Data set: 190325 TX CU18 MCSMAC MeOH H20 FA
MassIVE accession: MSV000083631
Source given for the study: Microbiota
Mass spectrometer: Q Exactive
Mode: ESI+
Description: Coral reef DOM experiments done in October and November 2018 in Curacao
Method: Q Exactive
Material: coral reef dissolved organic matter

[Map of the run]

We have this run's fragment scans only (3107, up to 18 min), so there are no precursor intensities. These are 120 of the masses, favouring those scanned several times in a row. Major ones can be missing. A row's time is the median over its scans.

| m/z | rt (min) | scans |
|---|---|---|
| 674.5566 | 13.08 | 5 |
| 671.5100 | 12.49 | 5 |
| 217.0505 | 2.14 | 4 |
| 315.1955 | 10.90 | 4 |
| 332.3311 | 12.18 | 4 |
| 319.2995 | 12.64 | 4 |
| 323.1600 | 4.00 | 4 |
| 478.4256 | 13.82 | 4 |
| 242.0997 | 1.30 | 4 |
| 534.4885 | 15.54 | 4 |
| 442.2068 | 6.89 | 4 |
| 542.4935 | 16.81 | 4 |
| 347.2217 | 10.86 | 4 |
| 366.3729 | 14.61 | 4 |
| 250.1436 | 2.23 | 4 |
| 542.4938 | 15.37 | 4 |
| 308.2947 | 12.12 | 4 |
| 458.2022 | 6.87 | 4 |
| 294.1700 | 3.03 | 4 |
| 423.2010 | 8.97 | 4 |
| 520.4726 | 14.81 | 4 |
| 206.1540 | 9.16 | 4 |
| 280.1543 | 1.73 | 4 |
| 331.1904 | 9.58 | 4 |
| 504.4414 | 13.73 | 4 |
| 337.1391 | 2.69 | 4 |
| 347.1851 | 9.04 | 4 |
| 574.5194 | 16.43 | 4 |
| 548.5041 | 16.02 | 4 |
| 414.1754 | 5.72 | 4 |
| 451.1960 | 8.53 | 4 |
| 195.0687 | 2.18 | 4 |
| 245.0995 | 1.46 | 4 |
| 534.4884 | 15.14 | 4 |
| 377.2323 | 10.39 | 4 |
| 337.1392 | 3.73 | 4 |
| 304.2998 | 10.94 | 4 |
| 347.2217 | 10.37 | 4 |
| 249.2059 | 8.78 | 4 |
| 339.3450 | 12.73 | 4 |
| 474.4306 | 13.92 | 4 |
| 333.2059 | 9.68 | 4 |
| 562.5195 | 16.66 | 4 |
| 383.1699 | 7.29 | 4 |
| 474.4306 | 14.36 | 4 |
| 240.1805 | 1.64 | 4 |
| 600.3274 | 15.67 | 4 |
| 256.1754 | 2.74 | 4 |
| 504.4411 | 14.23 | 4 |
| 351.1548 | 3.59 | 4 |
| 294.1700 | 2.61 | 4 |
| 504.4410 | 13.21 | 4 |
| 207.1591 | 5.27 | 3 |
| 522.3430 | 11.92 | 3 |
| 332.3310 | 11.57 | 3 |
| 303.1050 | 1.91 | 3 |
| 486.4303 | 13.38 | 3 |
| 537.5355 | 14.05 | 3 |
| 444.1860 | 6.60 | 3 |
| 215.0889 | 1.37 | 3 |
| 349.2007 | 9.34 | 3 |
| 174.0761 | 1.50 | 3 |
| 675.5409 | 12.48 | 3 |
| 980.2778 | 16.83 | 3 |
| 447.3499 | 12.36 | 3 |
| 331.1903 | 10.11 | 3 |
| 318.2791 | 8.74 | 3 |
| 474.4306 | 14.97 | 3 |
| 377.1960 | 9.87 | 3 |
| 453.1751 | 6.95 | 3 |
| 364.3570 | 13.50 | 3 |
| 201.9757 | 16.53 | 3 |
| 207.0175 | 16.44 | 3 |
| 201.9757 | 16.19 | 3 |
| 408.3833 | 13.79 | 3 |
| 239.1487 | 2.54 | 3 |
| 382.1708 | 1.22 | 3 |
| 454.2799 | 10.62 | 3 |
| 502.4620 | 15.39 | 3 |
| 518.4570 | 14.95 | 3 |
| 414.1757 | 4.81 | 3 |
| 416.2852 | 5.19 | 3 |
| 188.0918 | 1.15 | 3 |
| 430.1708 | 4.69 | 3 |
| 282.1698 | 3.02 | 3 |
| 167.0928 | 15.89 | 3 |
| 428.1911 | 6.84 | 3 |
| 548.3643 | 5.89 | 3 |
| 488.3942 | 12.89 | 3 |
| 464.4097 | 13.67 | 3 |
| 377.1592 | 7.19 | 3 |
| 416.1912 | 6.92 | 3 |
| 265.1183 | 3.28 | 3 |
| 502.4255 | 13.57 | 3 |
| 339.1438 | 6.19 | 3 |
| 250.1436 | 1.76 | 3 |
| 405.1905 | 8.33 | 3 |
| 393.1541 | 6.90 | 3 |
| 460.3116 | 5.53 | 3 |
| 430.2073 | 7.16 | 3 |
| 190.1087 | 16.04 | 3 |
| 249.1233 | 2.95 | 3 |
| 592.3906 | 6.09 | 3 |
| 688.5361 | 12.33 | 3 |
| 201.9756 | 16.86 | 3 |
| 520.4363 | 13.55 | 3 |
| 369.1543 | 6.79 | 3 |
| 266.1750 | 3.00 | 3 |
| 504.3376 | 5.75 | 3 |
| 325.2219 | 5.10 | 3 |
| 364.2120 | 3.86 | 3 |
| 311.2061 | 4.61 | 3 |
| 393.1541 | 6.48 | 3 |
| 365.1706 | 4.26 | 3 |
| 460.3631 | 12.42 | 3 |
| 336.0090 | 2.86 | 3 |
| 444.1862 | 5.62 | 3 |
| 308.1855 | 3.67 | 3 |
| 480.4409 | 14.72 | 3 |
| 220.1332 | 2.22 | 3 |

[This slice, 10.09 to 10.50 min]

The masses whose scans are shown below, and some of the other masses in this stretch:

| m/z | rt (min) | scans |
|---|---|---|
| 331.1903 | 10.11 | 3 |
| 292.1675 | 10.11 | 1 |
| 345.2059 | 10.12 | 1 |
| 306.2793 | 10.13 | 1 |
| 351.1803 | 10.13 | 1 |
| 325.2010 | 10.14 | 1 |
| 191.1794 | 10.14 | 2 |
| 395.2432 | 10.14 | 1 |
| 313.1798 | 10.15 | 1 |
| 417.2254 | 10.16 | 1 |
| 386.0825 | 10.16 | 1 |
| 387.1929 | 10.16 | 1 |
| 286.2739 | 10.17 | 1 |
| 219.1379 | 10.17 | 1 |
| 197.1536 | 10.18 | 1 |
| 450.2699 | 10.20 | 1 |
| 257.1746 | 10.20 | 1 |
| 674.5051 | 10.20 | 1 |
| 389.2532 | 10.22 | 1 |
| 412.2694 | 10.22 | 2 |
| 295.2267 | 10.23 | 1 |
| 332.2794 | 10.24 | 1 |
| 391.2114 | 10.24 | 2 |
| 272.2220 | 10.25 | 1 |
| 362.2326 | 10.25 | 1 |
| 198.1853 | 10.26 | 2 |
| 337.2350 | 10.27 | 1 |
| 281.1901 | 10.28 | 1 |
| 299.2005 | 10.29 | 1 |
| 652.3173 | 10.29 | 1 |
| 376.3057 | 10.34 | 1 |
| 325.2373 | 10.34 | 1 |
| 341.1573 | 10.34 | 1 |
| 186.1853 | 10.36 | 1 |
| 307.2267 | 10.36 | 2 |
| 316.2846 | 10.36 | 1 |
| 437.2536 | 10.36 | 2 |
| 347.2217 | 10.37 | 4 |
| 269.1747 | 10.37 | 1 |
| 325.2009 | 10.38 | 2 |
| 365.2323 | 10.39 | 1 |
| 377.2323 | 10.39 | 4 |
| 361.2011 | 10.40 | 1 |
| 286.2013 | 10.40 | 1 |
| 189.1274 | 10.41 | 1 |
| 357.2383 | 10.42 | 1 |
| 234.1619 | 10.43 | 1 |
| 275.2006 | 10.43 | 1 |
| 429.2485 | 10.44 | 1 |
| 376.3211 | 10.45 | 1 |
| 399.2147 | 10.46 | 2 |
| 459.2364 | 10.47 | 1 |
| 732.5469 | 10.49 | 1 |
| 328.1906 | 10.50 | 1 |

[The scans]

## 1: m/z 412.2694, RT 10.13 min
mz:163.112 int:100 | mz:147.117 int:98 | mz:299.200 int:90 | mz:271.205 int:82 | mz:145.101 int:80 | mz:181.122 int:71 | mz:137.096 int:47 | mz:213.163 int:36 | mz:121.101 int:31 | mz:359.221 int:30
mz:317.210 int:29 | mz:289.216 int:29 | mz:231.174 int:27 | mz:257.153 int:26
C22H38NO6+; most likely C22H34O6 as [M+NH4]+. No structure assigned.
Peak formulas, by exact mass: 121.101 C9H13+ | 137.096 C9H13O+ | 145.101 C11H13+ | 147.117 C11H15+ | 163.112 C11H15O+ | 181.122 C11H17O2+ | 213.163 C16H21+ | 231.174 C16H23O+

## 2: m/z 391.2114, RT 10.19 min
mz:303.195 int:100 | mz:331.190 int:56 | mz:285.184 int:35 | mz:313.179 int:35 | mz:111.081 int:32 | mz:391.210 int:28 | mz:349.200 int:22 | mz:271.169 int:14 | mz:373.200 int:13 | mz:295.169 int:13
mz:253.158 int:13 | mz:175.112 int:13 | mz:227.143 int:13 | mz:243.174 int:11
C22H31O6+; most likely C22H30O6 as [M+H]+. No structure assigned.

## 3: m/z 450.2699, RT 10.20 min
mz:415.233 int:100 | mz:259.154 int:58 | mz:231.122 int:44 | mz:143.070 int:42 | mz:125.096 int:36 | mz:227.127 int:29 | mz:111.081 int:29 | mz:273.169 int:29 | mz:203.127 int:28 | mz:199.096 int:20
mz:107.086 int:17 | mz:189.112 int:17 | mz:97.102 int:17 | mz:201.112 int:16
Ion formula probably C21H40NO9+.
Peak formulas, by exact mass: 97.102 C7H13+ | 107.086 C8H11+ | 111.081 C7H11O+ | 125.096 C8H13O+ | 143.070 C7H11O3+ | 189.112 C9H17O4+ | 199.096 C10H15O4+ | 201.112 C10H17O4+ | 203.127 C10H19O4+ | 259.154 C13H23O5+ | 273.169 C14H25O5+ | 415.233 C21H35O8+ loss of H2O + NH3

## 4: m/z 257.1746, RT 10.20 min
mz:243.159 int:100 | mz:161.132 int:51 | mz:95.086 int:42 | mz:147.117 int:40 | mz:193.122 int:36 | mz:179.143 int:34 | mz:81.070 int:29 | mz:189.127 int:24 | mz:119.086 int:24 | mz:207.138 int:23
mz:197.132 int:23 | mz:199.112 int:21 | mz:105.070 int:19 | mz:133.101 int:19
A weak lead: FA 13:2;O2 methyl ester, C14H24O4, [M+H]+.
Peak formulas, by exact mass: 81.070 C6H9+ | 95.086 C7H11+ | 105.070 C8H9+ | 119.086 C9H11+ | 133.101 C10H13+ | 147.117 C11H15+ | 161.132 C12H17+ | 179.143 C12H19O+ loss of C2H6O3 | 189.127 C13H17O+ | 193.122 C12H17O2+ | 207.138 C13H19O2+ | 243.159 C13H23O4+ loss of CH2

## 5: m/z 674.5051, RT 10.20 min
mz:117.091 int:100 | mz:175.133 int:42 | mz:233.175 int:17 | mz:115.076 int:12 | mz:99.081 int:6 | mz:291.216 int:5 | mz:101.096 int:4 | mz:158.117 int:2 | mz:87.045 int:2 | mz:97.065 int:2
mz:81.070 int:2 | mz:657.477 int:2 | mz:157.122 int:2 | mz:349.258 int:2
[M+NH4]+ of C33H68O12, probably PPG (11), CC(O)COC(C)COC(C)COC(C)COC(C)COC(C)COC(C)COC(C)COC(C)COC(C)COC(C)CO.
Peak formulas, by exact mass: 99.081 C6H11O+ | 101.096 C6H13O+ | 115.076 C6H11O2+ | 117.091 C6H13O2+ | 175.133 C9H19O3+ | 233.175 C12H25O4+
Possible structures for C33H68O12 [M+NH4]+ (probability): PPG (11), CC(O)COC(C)COC(C)COC(C)COC(C)COC(C)COC(C)COC(C)COC(C)COC(C)COC(C)CO, p=0.71 | none of these, p=0.29

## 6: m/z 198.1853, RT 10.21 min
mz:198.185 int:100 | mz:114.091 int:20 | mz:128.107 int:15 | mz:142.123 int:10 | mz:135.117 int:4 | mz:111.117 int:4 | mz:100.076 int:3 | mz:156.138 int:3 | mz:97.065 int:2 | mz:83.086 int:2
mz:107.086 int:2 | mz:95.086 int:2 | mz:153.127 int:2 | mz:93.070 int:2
A weak lead: FA 10:1 amide of dimethylamine, C12H23NO, [M+H]+.
Peak formulas, by exact mass: 83.086 C6H11+ | 93.070 C7H9+ | 95.086 C7H11+ | 97.065 C6H9O+ | 100.076 C5H10NO+ loss of C7H14 | 107.086 C8H11+ | 111.117 C8H15+ loss of C4H9NO | 114.091 C6H12NO+ loss of C6H12 | 128.107 C7H14NO+ loss of C5H10 | 135.117 C10H15+ | 142.123 C8H16NO+ loss of C4H8 | 153.127 C10H17O+ loss of C2H7N | 156.138 C9H18NO+ loss of C3H6 | 198.185 C12H24NO+ precursor

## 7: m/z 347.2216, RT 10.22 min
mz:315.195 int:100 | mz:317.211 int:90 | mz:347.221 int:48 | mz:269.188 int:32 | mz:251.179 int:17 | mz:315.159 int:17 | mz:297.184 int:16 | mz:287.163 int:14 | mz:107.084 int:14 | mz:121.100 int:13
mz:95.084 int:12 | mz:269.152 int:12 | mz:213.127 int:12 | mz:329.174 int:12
Composition C21H31O4+; not identified further. A better scan would help confirm this.

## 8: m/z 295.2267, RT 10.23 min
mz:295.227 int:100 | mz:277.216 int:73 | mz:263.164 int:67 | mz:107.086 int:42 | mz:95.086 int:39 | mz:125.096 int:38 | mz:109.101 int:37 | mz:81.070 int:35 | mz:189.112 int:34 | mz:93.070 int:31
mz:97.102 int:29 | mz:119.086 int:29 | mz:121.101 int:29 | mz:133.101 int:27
Composition C18H31O3+; not identified further.
Peak formulas, by exact mass: 81.070 C6H9+ | 93.070 C7H9+ | 95.086 C7H11+ | 97.102 C7H13+ | 107.086 C8H11+ | 109.101 C8H13+ | 119.086 C9H11+ | 121.101 C9H13+ | 125.096 C8H13O+ | 133.101 C10H13+ | 277.216 C18H29O2+ loss of H2O | 295.227 C18H31O3+ precursor

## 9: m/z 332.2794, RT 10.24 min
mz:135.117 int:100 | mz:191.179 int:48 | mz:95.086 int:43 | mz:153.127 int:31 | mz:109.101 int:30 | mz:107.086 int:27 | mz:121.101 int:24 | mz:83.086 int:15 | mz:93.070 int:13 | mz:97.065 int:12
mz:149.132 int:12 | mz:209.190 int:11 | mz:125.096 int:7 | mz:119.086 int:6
C18H38NO4+; most likely C18H34O4 as [M+NH4]+. No structure assigned.
Peak formulas, by exact mass: 83.086 C6H11+ | 93.070 C7H9+ | 95.086 C7H11+ | 97.065 C6H9O+ | 107.086 C8H11+ | 109.101 C8H13+ | 119.086 C9H11+ | 121.101 C9H13+ | 125.096 C8H13O+ | 135.117 C10H15+ | 149.132 C11H17+ | 153.127 C10H17O+
Possible structures for C18H34O4 [M+NH4]+ (probability): CC(C)CC(C)(C#CC(C)(CC(C)C)OCCO)OCCO, p=0.29 | none of these, p=0.71

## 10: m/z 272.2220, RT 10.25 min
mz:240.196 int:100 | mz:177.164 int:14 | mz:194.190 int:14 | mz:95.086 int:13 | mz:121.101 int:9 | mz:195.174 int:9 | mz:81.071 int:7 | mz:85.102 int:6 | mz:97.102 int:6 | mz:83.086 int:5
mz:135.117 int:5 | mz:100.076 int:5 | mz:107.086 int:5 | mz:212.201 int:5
C15H30NO3+; most likely C15H29NO3 as [M+H]+. No structure assigned.
Peak formulas, by exact mass: 81.071 C6H9+ | 83.086 C6H11+ | 85.102 C6H13+ | 95.086 C7H11+ | 97.102 C7H13+ | 100.076 C5H10NO+ | 107.086 C8H11+ | 121.101 C9H13+ | 135.117 C10H15+ | 177.164 C13H21+ | 194.190 C13H24N+ loss of C2H6O3 | 195.174 C13H23O+ loss of C2H7NO2 | 212.201 C13H26NO+ loss of C2H4O2 | 240.196 C14H26NO2+ loss of CH4O

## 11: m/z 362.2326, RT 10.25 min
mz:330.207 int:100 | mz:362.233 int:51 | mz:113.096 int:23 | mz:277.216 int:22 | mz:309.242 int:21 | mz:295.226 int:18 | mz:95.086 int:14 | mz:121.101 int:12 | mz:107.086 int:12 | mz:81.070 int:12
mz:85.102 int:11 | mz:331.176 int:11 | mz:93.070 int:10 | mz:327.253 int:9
C21H32NO4+; most likely C21H31NO4 as [M+H]+. No structure assigned.
Peak formulas, by exact mass: 81.070 C6H9+ | 85.102 C6H13+ | 93.070 C7H9+ | 95.086 C7H11+ | 107.086 C8H11+ | 113.096 C7H13O+ | 121.101 C9H13+ | 277.216 C18H29O2+ loss of C3H3NO2 | 330.207 C20H28NO3+ loss of CH4O | 362.233 C21H32NO4+ precursor

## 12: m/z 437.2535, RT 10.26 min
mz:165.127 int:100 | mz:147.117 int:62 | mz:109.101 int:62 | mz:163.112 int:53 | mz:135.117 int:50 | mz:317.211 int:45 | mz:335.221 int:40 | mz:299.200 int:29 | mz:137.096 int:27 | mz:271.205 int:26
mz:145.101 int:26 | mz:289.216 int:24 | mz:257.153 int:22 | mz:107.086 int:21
C24H37O7+; most likely C24H36O7 as [M+H]+. No structure assigned.
Peak formulas, by exact mass: 107.086 C8H11+ | 109.101 C8H13+ | 135.117 C10H15+ | 137.096 C9H13O+ | 145.101 C11H13+ | 147.117 C11H15+ | 163.112 C11H15O+ | 165.127 C11H17O+ | 257.153 C17H21O2+ | 335.221 C20H31O4+

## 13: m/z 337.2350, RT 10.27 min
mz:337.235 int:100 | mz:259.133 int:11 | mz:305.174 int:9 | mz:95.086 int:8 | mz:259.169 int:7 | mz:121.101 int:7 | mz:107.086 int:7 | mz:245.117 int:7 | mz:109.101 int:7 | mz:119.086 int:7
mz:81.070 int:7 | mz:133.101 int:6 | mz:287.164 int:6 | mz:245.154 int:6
Elutes with scan 9, and together they fit one molecule, C18H34O4, as [M+NH4]+ there and [M+Na]+ here. That would make the ion C18H34NaO4+.
Peak formulas, by exact mass: 81.070 C6H9+ | 95.086 C7H11+ | 107.086 C8H11+ | 109.101 C8H13+ | 119.086 C9H11+ | 121.101 C9H13+ | 133.101 C10H13+ | 337.235 C18H34NaO4+ precursor

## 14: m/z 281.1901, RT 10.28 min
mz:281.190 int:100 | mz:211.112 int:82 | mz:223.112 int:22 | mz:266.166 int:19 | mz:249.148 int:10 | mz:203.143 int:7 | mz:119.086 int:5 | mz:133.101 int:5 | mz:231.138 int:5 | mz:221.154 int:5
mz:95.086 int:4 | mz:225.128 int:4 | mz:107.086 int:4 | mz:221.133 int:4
Composition C20H25O+; not identified further.
Peak formulas, by exact mass: 95.086 C7H11+ | 107.086 C8H11+ | 119.086 C9H11+ | 133.101 C10H13+ | 203.143 C14H19O+ loss of C6H6 | 211.112 C15H15O+ loss of C5H10 | 221.133 C17H17+ loss of C3H8O | 223.112 C16H15O+ loss of C4H10 | 225.128 C16H17O+ loss of C4H8 | 266.166 C19H22O+• | 281.190 C20H25O+ precursor

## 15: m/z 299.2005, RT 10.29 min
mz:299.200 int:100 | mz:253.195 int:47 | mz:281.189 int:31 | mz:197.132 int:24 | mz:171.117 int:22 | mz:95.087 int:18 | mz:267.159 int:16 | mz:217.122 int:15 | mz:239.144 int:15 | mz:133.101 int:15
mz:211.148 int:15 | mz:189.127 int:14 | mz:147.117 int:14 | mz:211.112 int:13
Composition C20H27O2+; not identified further.
Peak formulas, by exact mass: 133.101 C10H13+ | 147.117 C11H15+ | 171.117 C13H15+ | 189.127 C13H17O+ | 197.132 C15H17+ | 211.112 C15H15O+ loss of C5H12O | 211.148 C16H19+ loss of C4H8O2 | 217.122 C14H17O2+ loss of C6H10 | 239.144 C17H19O+ loss of C3H8O | 253.195 C19H25+ loss of CH2O2 | 299.200 C20H27O2+ precursor

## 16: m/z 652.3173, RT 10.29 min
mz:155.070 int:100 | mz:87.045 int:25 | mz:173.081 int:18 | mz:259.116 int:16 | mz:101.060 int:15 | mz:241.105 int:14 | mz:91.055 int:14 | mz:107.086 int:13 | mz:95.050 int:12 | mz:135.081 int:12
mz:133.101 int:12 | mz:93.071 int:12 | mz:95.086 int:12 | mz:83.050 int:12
C29H50NO15+; most likely C29H46O15 as [M+NH4]+. No structure assigned.
Peak formulas, by exact mass: 83.050 C5H7O+ | 87.045 C4H7O2+ | 91.055 C7H7+ | 93.071 C7H9+ | 95.050 C6H7O+ | 95.086 C7H11+ | 101.060 C5H9O2+ | 107.086 C8H11+ | 133.101 C10H13+ | 135.081 C9H11O+ | 155.070 C8H11O3+ | 173.081 C8H13O4+

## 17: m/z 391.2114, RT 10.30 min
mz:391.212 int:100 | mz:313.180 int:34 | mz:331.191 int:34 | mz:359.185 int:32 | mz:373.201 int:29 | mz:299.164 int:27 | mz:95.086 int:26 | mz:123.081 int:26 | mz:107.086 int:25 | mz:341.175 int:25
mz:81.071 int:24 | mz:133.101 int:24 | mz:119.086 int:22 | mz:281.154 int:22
Composition C22H31O6+; not identified further.
Peak formulas, by exact mass: 81.071 C6H9+ | 95.086 C7H11+ | 107.086 C8H11+ | 119.086 C9H11+ | 123.081 C8H11O+ | 133.101 C10H13+ | 281.154 C19H21O2+ | 299.164 C19H23O3+ loss of C3H8O3 | 313.180 C20H25O3+ loss of C2H6O3 | 331.191 C20H27O4+ loss of C2H4O2 | 341.175 C21H25O4+ | 359.185 C21H27O5+ loss of CH4O | 373.201 C22H29O5+ loss of H2O | 391.212 C22H31O6+ precursor

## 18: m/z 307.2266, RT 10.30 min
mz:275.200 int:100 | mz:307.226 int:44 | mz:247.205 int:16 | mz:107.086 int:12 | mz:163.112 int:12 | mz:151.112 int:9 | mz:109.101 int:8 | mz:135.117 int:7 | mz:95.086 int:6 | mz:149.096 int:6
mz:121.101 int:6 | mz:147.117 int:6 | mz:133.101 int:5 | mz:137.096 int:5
C19H31O3+; most likely C19H30O3 as [M+H]+. No structure assigned.

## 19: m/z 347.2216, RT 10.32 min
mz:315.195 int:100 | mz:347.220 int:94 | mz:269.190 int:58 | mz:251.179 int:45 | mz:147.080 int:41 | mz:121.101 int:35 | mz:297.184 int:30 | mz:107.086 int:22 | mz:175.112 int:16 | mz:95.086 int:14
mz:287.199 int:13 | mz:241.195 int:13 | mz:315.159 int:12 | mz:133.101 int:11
Small ions: 147.080 C10H11O+, 133.101 C10H13+, 121.101 C9H13+, 107.086 C8H11+, 95.086 C7H11+. No confident formula. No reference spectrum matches.

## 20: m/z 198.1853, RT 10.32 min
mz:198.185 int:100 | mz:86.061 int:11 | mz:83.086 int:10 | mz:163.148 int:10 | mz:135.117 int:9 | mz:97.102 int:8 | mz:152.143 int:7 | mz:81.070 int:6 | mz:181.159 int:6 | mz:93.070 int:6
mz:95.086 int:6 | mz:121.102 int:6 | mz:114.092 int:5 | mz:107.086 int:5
C12H24NO+; most likely C12H23NO as [M+H]+. No structure assigned.
Peak formulas, by exact mass: 81.070 C6H9+ | 83.086 C6H11+ | 86.061 C4H8NO+ | 93.070 C7H9+ | 95.086 C7H11+ | 97.102 C7H13+ | 107.086 C8H11+ | 114.092 C6H12NO+ loss of C6H12 | 121.102 C9H13+ | 135.117 C10H15+ | 152.143 C10H18N+ loss of C2H6O | 163.148 C12H19+ loss of H2O + NH3 | 181.159 C12H21O+ loss of NH3 | 198.185 C12H24NO+ precursor

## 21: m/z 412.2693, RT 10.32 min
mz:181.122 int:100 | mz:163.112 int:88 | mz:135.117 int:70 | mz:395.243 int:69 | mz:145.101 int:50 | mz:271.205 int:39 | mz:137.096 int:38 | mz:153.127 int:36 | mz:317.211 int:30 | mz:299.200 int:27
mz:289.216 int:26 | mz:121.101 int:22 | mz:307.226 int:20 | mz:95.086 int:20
C22H38NO6+; most likely C22H34O6 as [M+NH4]+. No structure assigned.
Peak formulas, by exact mass: 95.086 C7H11+ | 121.101 C9H13+ | 135.117 C10H15+ | 137.096 C9H13O+ | 145.101 C11H13+ | 153.127 C10H17O+ | 163.112 C11H15O+ | 181.122 C11H17O2+ | 395.243 C22H35O6+ loss of NH3

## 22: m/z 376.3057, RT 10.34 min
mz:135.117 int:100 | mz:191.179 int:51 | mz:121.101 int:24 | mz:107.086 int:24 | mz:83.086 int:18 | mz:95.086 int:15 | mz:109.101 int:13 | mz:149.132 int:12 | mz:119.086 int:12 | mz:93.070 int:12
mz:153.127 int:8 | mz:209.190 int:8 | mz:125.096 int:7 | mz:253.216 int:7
C20H42NO5+; most likely C20H38O5 as [M+NH4]+. No structure assigned.
Peak formulas, by exact mass: 83.086 C6H11+ | 93.070 C7H9+ | 95.086 C7H11+ | 107.086 C8H11+ | 109.101 C8H13+ | 119.086 C9H11+ | 121.101 C9H13+ | 125.096 C8H13O+ | 135.117 C10H15+ | 149.132 C11H17+ | 153.127 C10H17O+ | 191.179 C14H23+

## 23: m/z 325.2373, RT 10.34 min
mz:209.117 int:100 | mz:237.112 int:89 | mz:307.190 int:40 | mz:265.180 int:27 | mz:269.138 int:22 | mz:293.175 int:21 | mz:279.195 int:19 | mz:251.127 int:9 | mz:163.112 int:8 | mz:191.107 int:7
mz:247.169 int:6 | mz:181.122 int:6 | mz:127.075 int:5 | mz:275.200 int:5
Ion formula probably C19H33O4+.

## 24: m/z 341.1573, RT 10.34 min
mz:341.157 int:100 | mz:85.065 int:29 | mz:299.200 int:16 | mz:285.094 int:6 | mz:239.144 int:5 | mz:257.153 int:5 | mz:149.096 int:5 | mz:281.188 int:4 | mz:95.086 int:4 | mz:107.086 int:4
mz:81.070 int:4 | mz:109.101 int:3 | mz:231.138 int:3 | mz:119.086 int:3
Ion formula probably C15H26NaO7+. The call may need more than this one scan.
Peak formulas, by exact mass: 81.070 C6H9+ | 85.065 C5H9O+ | 95.086 C7H11+ | 107.086 C8H11+ | 109.101 C8H13+ | 119.086 C9H11+ | 149.096 C10H13O+ | 341.157 C15H26NaO7+ precursor

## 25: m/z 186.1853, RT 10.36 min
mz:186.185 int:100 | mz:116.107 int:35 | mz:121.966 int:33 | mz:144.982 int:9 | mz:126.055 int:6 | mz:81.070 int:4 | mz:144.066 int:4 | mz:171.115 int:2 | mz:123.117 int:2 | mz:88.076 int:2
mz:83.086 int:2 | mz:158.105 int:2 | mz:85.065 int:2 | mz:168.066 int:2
C11H24NO+; most likely C11H23NO as [M+H]+. No structure assigned.

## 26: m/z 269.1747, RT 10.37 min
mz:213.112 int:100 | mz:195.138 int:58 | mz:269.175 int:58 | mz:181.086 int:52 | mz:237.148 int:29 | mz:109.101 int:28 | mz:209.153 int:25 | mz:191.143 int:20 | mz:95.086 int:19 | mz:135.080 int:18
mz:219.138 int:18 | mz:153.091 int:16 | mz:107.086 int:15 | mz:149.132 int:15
Composition C15H25O4+; not identified further.
Peak formulas, by exact mass: 95.086 C7H11+ | 107.086 C8H11+ | 109.101 C8H13+ | 135.080 C9H11O+ | 149.132 C11H17+ | 153.091 C9H13O2+ | 181.086 C10H13O3+ loss of C5H12O | 191.143 C13H19O+ loss of C2H6O3 | 195.138 C12H19O2+ loss of C3H6O2 | 209.153 C13H21O2+ loss of C2H4O2 | 213.112 C11H17O4+ loss of C4H8 | 219.138 C14H19O2+ | 237.148 C14H21O3+ loss of CH4O | 269.175 C15H25O4+ precursor

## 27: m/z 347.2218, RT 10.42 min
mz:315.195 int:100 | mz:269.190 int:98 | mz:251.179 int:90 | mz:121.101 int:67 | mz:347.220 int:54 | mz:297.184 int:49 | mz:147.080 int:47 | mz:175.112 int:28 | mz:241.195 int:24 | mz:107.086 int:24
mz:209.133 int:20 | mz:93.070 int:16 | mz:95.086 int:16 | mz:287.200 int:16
Small ions: 147.080 C10H11O+, 121.101 C9H13+, 107.086 C8H11+, 95.086 C7H11+, 93.070 C7H9+. No confident formula. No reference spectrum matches.

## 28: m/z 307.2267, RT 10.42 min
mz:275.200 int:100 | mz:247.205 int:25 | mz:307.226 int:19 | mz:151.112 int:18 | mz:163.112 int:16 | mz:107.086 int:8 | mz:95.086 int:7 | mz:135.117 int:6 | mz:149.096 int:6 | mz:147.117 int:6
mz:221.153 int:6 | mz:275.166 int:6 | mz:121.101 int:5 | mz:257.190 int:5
C19H31O3+; most likely C19H30O3 as [M+H]+. No structure assigned.

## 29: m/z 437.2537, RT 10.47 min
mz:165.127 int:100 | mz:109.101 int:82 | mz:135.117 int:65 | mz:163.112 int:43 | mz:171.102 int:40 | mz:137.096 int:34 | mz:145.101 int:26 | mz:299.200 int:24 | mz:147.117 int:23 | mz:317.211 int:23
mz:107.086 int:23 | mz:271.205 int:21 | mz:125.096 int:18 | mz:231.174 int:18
C24H37O7+; most likely C24H36O7 as [M+H]+. No structure assigned.
Peak formulas, by exact mass: 107.086 C8H11+ | 109.101 C8H13+ | 125.096 C8H13O+ | 135.117 C10H15+ | 137.096 C9H13O+ | 145.101 C11H13+ | 147.117 C11H15+ | 163.112 C11H15O+ | 165.127 C11H17O+ | 171.102 C9H15O3+ | 231.174 C16H23O+ | 271.205 C19H27O+ | 317.211 C20H29O3+

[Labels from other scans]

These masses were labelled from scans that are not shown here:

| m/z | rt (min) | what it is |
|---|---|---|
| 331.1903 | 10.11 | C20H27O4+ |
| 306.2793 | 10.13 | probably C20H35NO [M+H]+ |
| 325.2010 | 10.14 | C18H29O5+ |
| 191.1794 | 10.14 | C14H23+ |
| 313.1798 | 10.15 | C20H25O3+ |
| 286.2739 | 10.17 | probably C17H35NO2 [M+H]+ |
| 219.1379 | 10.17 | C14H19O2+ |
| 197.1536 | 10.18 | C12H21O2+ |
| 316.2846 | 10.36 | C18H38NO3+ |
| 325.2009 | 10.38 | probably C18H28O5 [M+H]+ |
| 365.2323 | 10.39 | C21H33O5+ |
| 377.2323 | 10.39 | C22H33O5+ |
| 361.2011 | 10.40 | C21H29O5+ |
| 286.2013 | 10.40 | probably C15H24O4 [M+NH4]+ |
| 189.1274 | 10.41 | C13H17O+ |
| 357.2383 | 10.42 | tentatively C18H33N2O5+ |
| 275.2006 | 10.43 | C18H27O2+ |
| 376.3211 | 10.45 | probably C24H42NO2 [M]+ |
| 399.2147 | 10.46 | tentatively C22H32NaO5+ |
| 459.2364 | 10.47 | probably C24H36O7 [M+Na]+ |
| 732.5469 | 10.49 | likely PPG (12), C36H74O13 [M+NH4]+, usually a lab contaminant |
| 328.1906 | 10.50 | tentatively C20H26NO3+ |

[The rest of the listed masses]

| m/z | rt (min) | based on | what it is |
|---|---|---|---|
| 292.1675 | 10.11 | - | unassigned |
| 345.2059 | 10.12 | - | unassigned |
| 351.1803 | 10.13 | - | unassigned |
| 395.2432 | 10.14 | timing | probably [M+H]+ of the molecule that gives 412.2694 (C22H34O6) |
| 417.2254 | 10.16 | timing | probably [M+Na]+ of the molecule that gives 412.2694 (C22H34O6) |
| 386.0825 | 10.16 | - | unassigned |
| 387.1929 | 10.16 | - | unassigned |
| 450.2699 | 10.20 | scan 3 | tentatively C21H40NO9+ |
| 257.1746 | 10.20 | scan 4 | tentatively FA 13:2;O2 methyl ester, C14H24O4 [M+H]+ |
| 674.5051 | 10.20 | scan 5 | likely PPG (11), C33H68O12 [M+NH4]+, usually a lab contaminant |
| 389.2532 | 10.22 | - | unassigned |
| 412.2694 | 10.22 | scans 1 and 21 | probably C22H34O6 [M+NH4]+ |
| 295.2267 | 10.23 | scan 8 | C18H31O3+ |
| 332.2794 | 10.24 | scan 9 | probably C18H34O4 [M+NH4]+ |
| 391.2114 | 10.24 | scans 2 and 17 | probably C22H30O6 [M+H]+ |
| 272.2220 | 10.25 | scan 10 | probably C15H29NO3 [M+H]+ |
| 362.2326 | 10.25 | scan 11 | probably C21H31NO4 [M+H]+ |
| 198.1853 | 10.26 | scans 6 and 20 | tentatively FA 10:1 amide of dimethylamine, C12H23NO [M+H]+, usually a lab contaminant |
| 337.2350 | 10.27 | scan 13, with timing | probably [M+Na]+ of the molecule that gives 332.2794 (C18H34O4) |
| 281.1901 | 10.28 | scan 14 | C20H25O+ |
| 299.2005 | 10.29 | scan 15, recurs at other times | C20H27O2+ (perhaps background, or a peak's tail) |
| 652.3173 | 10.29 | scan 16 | probably C29H46O15 [M+NH4]+ |
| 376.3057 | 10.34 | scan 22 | probably C20H38O5 [M+NH4]+ |
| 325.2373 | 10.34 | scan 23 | tentatively C19H33O4+ |
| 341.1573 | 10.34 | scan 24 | tentatively C15H26NaO7+ |
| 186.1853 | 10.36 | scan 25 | probably C11H23NO [M+H]+ |
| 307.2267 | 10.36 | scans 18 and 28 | probably C19H30O3 [M+H]+ |
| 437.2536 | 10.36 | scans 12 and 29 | probably C24H36O7 [M+H]+ |
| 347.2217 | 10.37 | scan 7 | probably C21H31O4+ |
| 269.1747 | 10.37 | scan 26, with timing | probably [M+H]+ of the molecule that gives 286.2013 (C15H24O4) |
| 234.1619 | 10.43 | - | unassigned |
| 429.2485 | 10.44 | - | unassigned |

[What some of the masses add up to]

- At 10.22 min, 3 masses probably come from one molecule, C22H34O6: 412.2694 [M+NH4]+, 395.2432 [M+H]+ and 417.2254 [M+Na]+.
- At 10.24 min, 2 masses probably come from one molecule, C18H34O4: 332.2794 [M+NH4]+ and 337.2350 [M+Na]+.
- At 10.40 min, 2 masses probably come from one molecule, C15H24O4: 286.2013 [M+NH4]+ and 269.1747 [M+H]+.